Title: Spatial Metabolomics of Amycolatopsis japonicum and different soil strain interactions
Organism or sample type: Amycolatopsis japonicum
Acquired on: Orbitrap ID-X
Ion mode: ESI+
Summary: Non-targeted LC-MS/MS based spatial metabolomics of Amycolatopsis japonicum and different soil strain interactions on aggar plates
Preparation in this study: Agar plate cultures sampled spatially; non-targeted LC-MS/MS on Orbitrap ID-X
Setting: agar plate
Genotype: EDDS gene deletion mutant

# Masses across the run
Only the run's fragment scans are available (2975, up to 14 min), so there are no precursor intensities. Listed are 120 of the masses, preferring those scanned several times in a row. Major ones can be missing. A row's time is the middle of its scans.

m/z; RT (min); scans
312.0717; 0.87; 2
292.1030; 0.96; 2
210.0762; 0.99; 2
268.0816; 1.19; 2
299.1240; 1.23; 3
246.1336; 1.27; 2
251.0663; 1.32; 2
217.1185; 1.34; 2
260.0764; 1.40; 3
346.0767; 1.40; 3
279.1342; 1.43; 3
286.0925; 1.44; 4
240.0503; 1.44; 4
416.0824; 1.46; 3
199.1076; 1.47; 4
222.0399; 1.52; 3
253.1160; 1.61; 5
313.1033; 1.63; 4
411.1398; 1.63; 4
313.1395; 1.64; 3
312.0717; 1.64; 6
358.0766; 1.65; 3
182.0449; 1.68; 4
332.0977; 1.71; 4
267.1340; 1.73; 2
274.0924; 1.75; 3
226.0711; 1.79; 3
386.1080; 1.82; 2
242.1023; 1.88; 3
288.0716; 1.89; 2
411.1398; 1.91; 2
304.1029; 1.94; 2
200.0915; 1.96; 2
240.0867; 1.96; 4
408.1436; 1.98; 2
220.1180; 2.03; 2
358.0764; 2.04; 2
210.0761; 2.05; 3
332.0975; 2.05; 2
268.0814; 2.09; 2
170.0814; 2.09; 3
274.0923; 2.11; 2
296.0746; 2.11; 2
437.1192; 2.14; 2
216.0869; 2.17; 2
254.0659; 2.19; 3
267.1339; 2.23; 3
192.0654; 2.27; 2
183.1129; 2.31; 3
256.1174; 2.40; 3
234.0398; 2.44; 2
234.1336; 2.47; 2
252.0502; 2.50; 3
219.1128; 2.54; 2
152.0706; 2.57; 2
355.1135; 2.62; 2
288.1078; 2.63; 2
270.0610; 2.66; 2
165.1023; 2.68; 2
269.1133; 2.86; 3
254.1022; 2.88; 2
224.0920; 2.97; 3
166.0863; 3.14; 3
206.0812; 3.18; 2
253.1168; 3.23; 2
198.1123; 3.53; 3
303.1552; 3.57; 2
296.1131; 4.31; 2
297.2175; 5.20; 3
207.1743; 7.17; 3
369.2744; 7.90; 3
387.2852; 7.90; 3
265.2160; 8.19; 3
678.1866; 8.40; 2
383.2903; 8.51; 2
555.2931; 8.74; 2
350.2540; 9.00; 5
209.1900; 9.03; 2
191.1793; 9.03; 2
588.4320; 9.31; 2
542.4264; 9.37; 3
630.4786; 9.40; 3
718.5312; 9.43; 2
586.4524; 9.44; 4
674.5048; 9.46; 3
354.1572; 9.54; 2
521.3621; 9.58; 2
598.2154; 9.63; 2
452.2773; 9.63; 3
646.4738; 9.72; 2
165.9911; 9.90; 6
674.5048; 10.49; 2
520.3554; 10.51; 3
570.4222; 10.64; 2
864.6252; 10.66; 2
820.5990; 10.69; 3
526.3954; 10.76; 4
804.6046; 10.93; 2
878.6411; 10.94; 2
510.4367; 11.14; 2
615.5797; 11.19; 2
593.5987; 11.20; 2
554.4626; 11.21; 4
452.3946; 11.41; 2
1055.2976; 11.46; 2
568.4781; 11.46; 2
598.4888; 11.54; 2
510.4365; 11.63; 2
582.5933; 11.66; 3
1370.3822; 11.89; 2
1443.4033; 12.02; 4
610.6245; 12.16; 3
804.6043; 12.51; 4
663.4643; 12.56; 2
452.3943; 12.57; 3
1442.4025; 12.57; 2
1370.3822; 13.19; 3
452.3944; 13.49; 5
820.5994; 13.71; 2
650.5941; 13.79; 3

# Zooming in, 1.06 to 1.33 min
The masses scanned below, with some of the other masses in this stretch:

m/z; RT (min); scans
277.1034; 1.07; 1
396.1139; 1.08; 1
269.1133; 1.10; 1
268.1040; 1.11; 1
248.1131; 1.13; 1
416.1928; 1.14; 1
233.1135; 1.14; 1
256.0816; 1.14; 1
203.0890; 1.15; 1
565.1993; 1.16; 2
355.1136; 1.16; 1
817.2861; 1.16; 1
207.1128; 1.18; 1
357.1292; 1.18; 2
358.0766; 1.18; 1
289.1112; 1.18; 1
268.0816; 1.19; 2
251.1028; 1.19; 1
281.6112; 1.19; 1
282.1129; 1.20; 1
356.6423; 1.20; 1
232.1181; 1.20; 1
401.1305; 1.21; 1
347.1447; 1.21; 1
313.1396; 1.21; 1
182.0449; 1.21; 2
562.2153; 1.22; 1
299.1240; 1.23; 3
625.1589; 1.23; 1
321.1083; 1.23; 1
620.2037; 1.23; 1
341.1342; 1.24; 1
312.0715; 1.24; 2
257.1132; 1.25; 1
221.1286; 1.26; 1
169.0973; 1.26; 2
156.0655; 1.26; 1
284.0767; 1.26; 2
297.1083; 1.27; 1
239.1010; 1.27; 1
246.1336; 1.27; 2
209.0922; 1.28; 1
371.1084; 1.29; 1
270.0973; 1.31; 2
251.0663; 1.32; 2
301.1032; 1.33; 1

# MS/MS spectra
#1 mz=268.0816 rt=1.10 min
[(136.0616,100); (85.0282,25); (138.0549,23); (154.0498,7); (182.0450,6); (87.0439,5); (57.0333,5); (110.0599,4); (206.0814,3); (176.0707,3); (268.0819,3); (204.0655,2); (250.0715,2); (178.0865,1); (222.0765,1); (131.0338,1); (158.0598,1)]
Ion formula probably C12H14NO6+.

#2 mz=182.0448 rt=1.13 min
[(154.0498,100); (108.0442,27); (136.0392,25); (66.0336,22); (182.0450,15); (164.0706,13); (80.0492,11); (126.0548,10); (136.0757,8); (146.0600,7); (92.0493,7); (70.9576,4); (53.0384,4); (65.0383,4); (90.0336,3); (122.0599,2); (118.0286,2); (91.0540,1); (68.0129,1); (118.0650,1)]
Ion formula C8H8NO4+; adduct and structure open. (p = 1.00).
Peak formulas, by exact mass: 66.0336 = C4H4N+; 80.0492 = C5H6N+; 92.0493 = C6H6N+; 108.0442 = C6H6NO+; 126.0548 = C6H8NO2+; 136.0392 = C7H6NO2+; 154.0498 = C7H8NO3+; 182.0450 = precursor

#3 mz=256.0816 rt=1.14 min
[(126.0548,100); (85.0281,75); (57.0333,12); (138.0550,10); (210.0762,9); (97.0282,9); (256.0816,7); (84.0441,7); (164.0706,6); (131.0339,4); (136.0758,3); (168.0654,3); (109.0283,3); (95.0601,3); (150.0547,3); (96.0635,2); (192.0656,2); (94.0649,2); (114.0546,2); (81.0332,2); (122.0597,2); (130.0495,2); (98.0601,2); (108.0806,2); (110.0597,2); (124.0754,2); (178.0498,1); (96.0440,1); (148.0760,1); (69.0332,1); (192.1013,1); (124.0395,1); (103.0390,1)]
Ion formula C11H14NO6+; adduct and structure open. (p = 0.99).
Peak formulas, by exact mass: 57.0333 = C3H5O+; 84.0441 = C4H6NO+; 85.0281 = C4H5O2+; 97.0282 = C5H5O2+; 126.0548 = C6H8NO2+; 138.0550 = C7H8NO2+; 164.0706 = C9H10NO2+; 210.0762 = C10H12NO4+; 256.0816 = precursor

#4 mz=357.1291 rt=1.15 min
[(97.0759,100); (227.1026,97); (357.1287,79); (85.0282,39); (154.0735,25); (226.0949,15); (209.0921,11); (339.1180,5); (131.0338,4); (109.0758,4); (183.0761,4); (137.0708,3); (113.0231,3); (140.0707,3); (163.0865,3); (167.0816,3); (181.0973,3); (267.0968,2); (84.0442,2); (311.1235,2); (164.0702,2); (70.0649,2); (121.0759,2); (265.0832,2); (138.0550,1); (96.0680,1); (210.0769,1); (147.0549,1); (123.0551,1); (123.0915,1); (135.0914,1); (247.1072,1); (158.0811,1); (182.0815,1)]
C15H21N2O8+ fits the precursor's mass; [M+H]+ of C15H20N2O8. Structure not assigned.
Peak formulas, by exact mass: 85.0282 = C4H5O2+; 97.0759 = C5H9N2+; 131.0338 = C5H7O4+; 154.0735 = C7H10N2O2+•; 209.0921 = C10H13N2O3+; 226.0949 = C10H14N2O4+•; 227.1026 = C10H15N2O4+; 339.1180 = C15H19N2O7+; 357.1287 = precursor

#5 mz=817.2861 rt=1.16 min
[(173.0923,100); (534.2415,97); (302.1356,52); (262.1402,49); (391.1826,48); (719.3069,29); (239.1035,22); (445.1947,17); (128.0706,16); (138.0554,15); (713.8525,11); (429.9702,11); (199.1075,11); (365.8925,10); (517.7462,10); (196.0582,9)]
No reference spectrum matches. Formula: undetermined. Mass differences fit H3PO4 to 719.3069. Low-mass fragments fit 173.0923 C7H13N2O3+, 128.0706 C6H10NO2+.

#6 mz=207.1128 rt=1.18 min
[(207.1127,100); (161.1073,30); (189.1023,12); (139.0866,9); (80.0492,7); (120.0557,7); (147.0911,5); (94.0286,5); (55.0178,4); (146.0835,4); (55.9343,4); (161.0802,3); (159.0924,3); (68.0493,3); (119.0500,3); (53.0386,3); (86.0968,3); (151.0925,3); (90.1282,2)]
C11H15N2O2+; most likely C11H14N2O2 as [M+H]+. No structure assigned. (p = 0.94).
Peak formulas, by exact mass: 53.0386 = C4H5+; 55.0178 = C3H3O+; 68.0493 = C4H6N+; 80.0492 = C5H6N+; 86.0968 = C5H12N+; 94.0286 = C5H4NO+; 139.0866 = C7H11N2O+; 146.0835 = C9H10N2+•; 147.0911 = C9H11N2+; 159.0924 = C10H11N2+; 161.1073 = C10H13N2+; 189.1023 = C11H13N2O+; 207.1127 = precursor
Chance of each structure for C11H14N2O2 [M+H]+: 3-(5,6,7,8-tetrahydro-1,8-naphthyridin-2-yl)propanoic acid, O=C(O)CCc1ccc2c(n1)NCCC2 (16%); something else (84%)

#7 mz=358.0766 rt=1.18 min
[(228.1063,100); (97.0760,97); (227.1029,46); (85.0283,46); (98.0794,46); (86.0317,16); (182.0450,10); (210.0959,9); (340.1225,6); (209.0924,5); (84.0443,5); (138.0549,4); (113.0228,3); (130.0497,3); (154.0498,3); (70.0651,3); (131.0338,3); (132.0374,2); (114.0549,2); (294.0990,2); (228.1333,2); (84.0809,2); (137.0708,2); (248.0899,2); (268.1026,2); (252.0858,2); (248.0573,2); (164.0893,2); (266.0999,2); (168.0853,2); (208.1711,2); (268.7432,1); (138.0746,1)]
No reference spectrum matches. Formula: undetermined. Mass differences fit C6H8O6 to 182.0450. Low-mass fragments fit 97.0760 C5H9N2+, 85.0283 C4H5O2+.

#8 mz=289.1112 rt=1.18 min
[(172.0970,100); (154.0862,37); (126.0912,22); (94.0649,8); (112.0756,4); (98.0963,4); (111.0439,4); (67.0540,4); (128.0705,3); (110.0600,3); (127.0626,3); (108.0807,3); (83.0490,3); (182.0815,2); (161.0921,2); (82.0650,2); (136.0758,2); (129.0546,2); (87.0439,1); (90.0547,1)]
Ion formula probably C12H18NO7+. The selected precursor is its M+1 isotope peak. (p = 0.69)

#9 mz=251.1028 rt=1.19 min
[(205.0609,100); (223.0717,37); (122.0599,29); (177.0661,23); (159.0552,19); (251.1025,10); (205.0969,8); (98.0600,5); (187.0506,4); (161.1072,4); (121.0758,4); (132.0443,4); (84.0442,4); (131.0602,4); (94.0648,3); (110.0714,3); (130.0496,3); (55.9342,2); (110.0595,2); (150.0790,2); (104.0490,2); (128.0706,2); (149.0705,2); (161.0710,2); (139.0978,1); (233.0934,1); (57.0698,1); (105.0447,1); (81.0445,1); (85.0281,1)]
Ion formula C12H15N2O4+; adduct and structure open. (p = 0.99).
Peak formulas, by exact mass: 98.0600 = C5H8NO+; 121.0758 = C7H9N2+; 122.0599 = C7H8NO+; 159.0552 = C9H7N2O+; 161.1072 = C10H13N2+; 177.0661 = C9H9N2O2+; 187.0506 = C10H7N2O2+; 205.0609 = C10H9N2O3+; 205.0969 = C11H13N2O2+; 223.0717 = C10H11N2O4+; 251.1025 = precursor

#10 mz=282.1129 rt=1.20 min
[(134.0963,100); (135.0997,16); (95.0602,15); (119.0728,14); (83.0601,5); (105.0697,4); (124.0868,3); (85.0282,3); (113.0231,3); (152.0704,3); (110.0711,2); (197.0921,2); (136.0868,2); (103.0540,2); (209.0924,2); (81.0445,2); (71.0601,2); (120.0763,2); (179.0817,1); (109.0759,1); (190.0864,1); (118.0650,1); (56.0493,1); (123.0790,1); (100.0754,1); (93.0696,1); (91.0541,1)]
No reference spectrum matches. Formula: undetermined. Low-mass fragments fit 134.0963 C9H12N+, 95.0602 C5H7N2+.

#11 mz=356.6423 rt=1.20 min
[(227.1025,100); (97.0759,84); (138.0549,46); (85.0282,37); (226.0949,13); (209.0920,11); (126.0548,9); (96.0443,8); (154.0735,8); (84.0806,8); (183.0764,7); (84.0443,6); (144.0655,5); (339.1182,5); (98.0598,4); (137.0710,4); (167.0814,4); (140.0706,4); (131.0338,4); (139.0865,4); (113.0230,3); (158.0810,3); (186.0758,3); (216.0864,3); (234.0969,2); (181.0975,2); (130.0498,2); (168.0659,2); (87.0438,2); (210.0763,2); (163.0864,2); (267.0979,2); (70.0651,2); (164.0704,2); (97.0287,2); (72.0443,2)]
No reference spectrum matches. Formula: undetermined. Low-mass fragments fit 144.0655 C6H10NO3+, 138.0549 C7H8NO2+, 126.0548 C6H8NO2+, 97.0759 C5H9N2+, 96.0443 C5H6NO+, 85.0282 C4H5O2+, 84.0806 C5H10N+, 84.0443 C4H6NO+.

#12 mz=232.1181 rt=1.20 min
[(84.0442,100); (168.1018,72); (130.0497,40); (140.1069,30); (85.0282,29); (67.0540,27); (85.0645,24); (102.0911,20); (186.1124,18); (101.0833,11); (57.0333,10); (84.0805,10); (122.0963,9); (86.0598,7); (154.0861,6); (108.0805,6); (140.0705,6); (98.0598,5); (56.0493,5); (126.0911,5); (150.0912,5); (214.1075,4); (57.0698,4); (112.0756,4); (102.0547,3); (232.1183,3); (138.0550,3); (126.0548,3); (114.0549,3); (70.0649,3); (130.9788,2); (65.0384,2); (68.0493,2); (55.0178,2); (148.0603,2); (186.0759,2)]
C10H18NO5+; most likely C10H17NO5 as [M+H]+. No structure assigned. (p = 0.91).
Peak formulas, by exact mass: 56.0493 = C3H6N+; 57.0333 = C3H5O+; 67.0540 = C5H7+; 84.0442 = C4H6NO+; 84.0805 = C5H10N+; 85.0282 = C4H5O2+; 85.0645 = C5H9O+; 86.0598 = C4H8NO+; 98.0598 = C5H8NO+; 102.0911 = C5H12NO+; 108.0805 = C7H10N+; 122.0963 = C8H12N+; 126.0911 = C7H12NO+; 130.0497 = C5H8NO3+; 140.0705 = C7H10NO2+; 140.1069 = C8H14NO+; 150.0912 = C9H12NO+; 154.0861 = C8H12NO2+; 168.1018 = C9H14NO2+; 186.1124 = C9H16NO3+; 214.1075 = C10H16NO4+; 232.1183 = precursor

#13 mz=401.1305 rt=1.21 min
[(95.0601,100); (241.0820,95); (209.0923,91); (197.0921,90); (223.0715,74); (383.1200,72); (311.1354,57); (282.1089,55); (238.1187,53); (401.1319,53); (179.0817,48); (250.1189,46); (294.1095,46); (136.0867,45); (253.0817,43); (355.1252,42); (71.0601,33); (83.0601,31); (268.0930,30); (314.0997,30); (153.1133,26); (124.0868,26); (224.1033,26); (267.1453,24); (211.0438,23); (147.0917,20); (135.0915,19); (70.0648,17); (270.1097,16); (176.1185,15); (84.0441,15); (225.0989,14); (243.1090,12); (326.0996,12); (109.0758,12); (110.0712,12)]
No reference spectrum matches. Candidate ion formulas, none certain: C15H21N4O9+, score 0.83; C16H17N8O5+, score 0.11. If right, neutral C15H20N4O9, [M+H]+. If C15H21N4O9+: assigned product ions: 383.1200 C15H19N4O8+, 355.1252 C14H19N4O7+, 311.1354 C13H19N4O5+, 282.1089 C12H16N3O5+, 268.0930 C11H14N3O5+, 267.1453 C12H19N4O3+, 253.0817 C11H13N2O5+, 250.1189 C12H16N3O3+, 243.1090 C9H15N4O4+, 241.0820 C10H13N2O5+, 238.1187 C11H16N3O3+, 224.1033 C10H14N3O3+, 223.0715 C10H11N2O4+, 211.0438 C6H11O8+, 209.0923 C10H13N2O3+, 197.0921 C9H13N2O3+, 179.0817 C9H11N2O2+, 176.1185 C10H14N3+, 153.1133 C7H13N4+, 147.0917 C9H11N2+, 136.0867 C7H10N3+, 135.0915 C8H11N2+, 124.0868 C6H10N3+, 110.0712 C5H8N3+, 109.0758 C6H9N2+, 95.0601 C5H7N2+, 84.0441 C4H6NO+, 83.0601 C4H7N2+, 71.0601 C3H7N2+, 70.0648 C4H8N+. Mass differences fit H2O to 383.1200, CH2O2 to 355.1252, C6H8O6 to 225.0989.

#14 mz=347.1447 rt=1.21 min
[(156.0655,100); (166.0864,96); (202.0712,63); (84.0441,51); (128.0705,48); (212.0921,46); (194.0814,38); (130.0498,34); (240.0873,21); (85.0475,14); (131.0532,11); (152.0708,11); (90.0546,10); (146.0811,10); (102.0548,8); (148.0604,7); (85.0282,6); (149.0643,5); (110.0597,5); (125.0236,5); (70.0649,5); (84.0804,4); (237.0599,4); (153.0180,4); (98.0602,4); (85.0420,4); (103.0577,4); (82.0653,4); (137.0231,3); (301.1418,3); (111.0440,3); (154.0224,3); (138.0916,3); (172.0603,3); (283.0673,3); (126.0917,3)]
Ion formula probably C14H23N2O8+. (p = 0.81).
Peak formulas, by exact mass: 70.0649 = C4H8N+; 84.0441 = C4H6NO+; 84.0804 = C5H10N+; 85.0282 = C4H5O2+; 90.0546 = C3H8NO2+; 102.0548 = C4H8NO2+; 110.0597 = C6H8NO+; 125.0236 = C6H5O3+; 128.0705 = C6H10NO2+; 130.0498 = C5H8NO3+; 146.0811 = C6H12NO3+; 148.0604 = C5H10NO4+; 152.0708 = C8H10NO2+; 156.0655 = C7H10NO3+; 166.0864 = C9H12NO2+; 194.0814 = C10H12NO3+; 202.0712 = C8H12NO5+; 212.0921 = C10H14NO4+; 237.0599 = C8H13O8+

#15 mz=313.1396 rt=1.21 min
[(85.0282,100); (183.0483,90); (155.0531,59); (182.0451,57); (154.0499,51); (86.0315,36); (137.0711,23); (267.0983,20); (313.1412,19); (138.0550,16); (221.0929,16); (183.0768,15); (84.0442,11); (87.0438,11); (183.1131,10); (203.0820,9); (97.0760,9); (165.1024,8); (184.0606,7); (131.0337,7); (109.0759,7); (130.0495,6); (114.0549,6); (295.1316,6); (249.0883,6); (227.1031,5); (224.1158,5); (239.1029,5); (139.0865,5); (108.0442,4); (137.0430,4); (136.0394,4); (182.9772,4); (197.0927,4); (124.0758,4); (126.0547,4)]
Ion formula probably C14H21N2O6+. (p = 0.63).
Peak formulas, by exact mass: 84.0442 = C4H6NO+; 85.0282 = C4H5O2+; 87.0438 = C4H7O2+; 97.0760 = C5H9N2+; 108.0442 = C6H6NO+; 109.0759 = C6H9N2+; 114.0549 = C5H8NO2+; 130.0495 = C5H8NO3+; 131.0337 = C5H7O4+; 137.0711 = C7H9N2O+; 138.0550 = C7H8NO2+; 139.0865 = C7H11N2O+; 154.0499 = C7H8NO3+; 165.1024 = C9H13N2O+; 182.0451 = C8H8NO4+; 183.0768 = C8H11N2O3+; 183.1131 = C9H15N2O2+; 184.0606 = C8H10NO4+; 203.0820 = C11H11N2O2+; 227.1031 = C10H15N2O4+; 239.1029 = C11H15N2O4+; 313.1412 = precursor

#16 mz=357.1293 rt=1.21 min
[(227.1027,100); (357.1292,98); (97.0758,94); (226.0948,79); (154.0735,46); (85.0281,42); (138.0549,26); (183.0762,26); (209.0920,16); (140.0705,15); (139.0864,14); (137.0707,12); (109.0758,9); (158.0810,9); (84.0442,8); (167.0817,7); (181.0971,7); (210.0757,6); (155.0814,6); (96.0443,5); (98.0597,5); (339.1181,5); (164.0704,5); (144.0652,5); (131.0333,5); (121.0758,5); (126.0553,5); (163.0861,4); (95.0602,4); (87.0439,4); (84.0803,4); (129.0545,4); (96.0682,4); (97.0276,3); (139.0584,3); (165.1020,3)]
Ion formula probably C15H21N2O8+. Another ion of the same compound would help confirm this. (p = 0.58).
Peak formulas, by exact mass: 84.0442 = C4H6NO+; 85.0281 = C4H5O2+; 95.0602 = C5H7N2+; 96.0443 = C5H6NO+; 97.0758 = C5H9N2+; 98.0597 = C5H8NO+; 109.0758 = C6H9N2+; 121.0758 = C7H9N2+; 126.0553 = C6H8NO2+; 131.0333 = C5H7O4+; 137.0707 = C7H9N2O+; 138.0549 = C7H8NO2+; 139.0864 = C7H11N2O+; 140.0705 = C7H10NO2+; 144.0652 = C6H10NO3+; 154.0735 = C7H10N2O2+•; 155.0814 = C7H11N2O2+; 158.0810 = C7H12NO3+; 163.0861 = C9H11N2O+; 164.0704 = C9H10NO2+; 167.0817 = C8H11N2O2+; 181.0971 = C9H13N2O2+; 183.0762 = C8H11N2O3+; 209.0920 = C10H13N2O3+; 210.0757 = C10H12NO4+; 226.0948 = C10H14N2O4+•; 227.1027 = C10H15N2O4+; 339.1181 = C15H19N2O7+; 357.1292 = precursor

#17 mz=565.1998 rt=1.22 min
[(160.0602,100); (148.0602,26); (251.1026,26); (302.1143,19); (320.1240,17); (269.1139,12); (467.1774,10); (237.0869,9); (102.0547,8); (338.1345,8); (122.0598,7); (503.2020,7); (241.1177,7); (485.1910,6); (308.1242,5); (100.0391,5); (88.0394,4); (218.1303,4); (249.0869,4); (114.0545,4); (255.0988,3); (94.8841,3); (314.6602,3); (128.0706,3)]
Ion formula probably C21H33N4O14+. (p = 0.56).
Peak formulas, by exact mass: 88.0394 = C3H6NO2+; 100.0391 = C4H6NO2+; 102.0547 = C4H8NO2+; 122.0598 = C7H8NO+; 148.0602 = C5H10NO4+; 160.0602 = C6H10NO4+; 237.0869 = C11H13N2O4+; 241.1177 = C11H17N2O4+; 251.1026 = C12H15N2O4+; 302.1143 = C17H18O5+•; 308.1242 = C14H18N3O5+; 320.1240 = C15H18N3O5+; 338.1345 = C15H20N3O6+; 467.1774 = C20H27N4O9+

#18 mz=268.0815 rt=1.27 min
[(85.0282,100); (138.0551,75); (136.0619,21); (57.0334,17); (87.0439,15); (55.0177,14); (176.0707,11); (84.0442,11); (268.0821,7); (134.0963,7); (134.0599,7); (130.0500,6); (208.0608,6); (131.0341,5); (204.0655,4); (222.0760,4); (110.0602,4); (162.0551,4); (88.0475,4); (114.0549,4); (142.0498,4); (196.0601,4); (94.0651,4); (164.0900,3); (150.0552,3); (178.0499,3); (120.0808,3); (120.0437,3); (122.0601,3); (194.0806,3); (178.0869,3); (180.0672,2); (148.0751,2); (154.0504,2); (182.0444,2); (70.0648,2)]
Ion formula probably C12H14NO6+. (p = 0.58).
Peak formulas, by exact mass: 55.0177 = C3H3O+; 57.0334 = C3H5O+; 84.0442 = C4H6NO+; 85.0282 = C4H5O2+; 87.0439 = C4H7O2+; 110.0602 = C6H8NO+; 114.0549 = C5H8NO2+; 130.0500 = C5H8NO3+; 131.0341 = C5H7O4+; 134.0599 = C8H8NO+; 134.0963 = C9H12N+; 138.0551 = C7H8NO2+; 162.0551 = C9H8NO2+; 176.0707 = C10H10NO2+; 204.0655 = C11H10NO3+; 208.0608 = C10H10NO4+; 222.0760 = C11H12NO4+; 268.0821 = precursor

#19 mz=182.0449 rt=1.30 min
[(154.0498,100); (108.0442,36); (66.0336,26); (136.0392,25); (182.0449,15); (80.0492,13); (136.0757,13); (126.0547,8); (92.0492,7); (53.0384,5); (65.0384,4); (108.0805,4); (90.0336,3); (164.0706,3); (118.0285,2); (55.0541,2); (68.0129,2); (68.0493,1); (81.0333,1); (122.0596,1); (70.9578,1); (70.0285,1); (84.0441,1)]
Ion formula C8H8NO4+; adduct and structure open. (p = 1.00).
Peak formulas, by exact mass: 53.0384 = C4H5+; 65.0384 = C5H5+; 66.0336 = C4H4N+; 80.0492 = C5H6N+; 92.0492 = C6H6N+; 108.0442 = C6H6NO+; 126.0547 = C6H8NO2+; 136.0392 = C7H6NO2+; 154.0498 = C7H8NO3+; 182.0449 = precursor

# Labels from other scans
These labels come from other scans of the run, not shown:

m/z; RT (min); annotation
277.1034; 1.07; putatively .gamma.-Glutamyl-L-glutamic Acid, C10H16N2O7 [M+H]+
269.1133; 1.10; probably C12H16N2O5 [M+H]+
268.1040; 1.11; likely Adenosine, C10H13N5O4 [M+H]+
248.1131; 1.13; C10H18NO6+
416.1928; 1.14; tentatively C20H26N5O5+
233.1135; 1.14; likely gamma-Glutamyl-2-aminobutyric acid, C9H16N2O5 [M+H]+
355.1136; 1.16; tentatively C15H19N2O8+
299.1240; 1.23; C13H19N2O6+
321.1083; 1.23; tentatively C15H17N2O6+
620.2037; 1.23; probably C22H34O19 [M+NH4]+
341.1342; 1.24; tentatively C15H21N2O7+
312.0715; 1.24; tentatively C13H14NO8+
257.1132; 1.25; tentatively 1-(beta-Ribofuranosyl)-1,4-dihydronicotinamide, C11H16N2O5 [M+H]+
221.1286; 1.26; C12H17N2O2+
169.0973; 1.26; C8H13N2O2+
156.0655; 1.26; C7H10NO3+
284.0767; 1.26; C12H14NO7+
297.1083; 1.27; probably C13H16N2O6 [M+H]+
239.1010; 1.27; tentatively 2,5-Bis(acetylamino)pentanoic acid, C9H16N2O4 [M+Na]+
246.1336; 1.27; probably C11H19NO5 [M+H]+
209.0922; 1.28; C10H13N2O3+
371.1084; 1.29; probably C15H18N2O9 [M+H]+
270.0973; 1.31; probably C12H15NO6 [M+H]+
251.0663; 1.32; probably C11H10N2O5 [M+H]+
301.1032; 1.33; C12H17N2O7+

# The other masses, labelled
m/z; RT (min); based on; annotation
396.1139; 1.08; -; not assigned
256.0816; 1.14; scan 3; C11H14NO6+
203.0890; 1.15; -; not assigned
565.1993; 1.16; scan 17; tentatively C21H33N4O14+
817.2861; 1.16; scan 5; not assigned
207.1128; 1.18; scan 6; probably C11H14N2O2 [M+H]+
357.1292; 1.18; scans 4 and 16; probably C15H20N2O8 [M+H]+
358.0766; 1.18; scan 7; not assigned
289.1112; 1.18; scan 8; perhaps an isotope peak of C12H18NO7+
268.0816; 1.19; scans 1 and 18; tentatively C12H14NO6+
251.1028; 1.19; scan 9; C12H15N2O4+
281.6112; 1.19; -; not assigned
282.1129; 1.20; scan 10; not assigned
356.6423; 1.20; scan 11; not assigned
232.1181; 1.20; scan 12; probably C10H17NO5 [M+H]+
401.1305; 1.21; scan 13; not assigned
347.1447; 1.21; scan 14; tentatively C14H23N2O8+
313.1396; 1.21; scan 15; tentatively C14H21N2O6+
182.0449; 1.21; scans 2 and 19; C8H8NO4+
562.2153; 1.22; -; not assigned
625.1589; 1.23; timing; probably [M+Na]+ of the molecule that gives 620.2037 (C22H34O19)

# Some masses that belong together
- At 1.23 min, 2 masses probably come from one molecule, C22H34O19: 620.2037 [M+NH4]+ and 625.1589 [M+Na]+.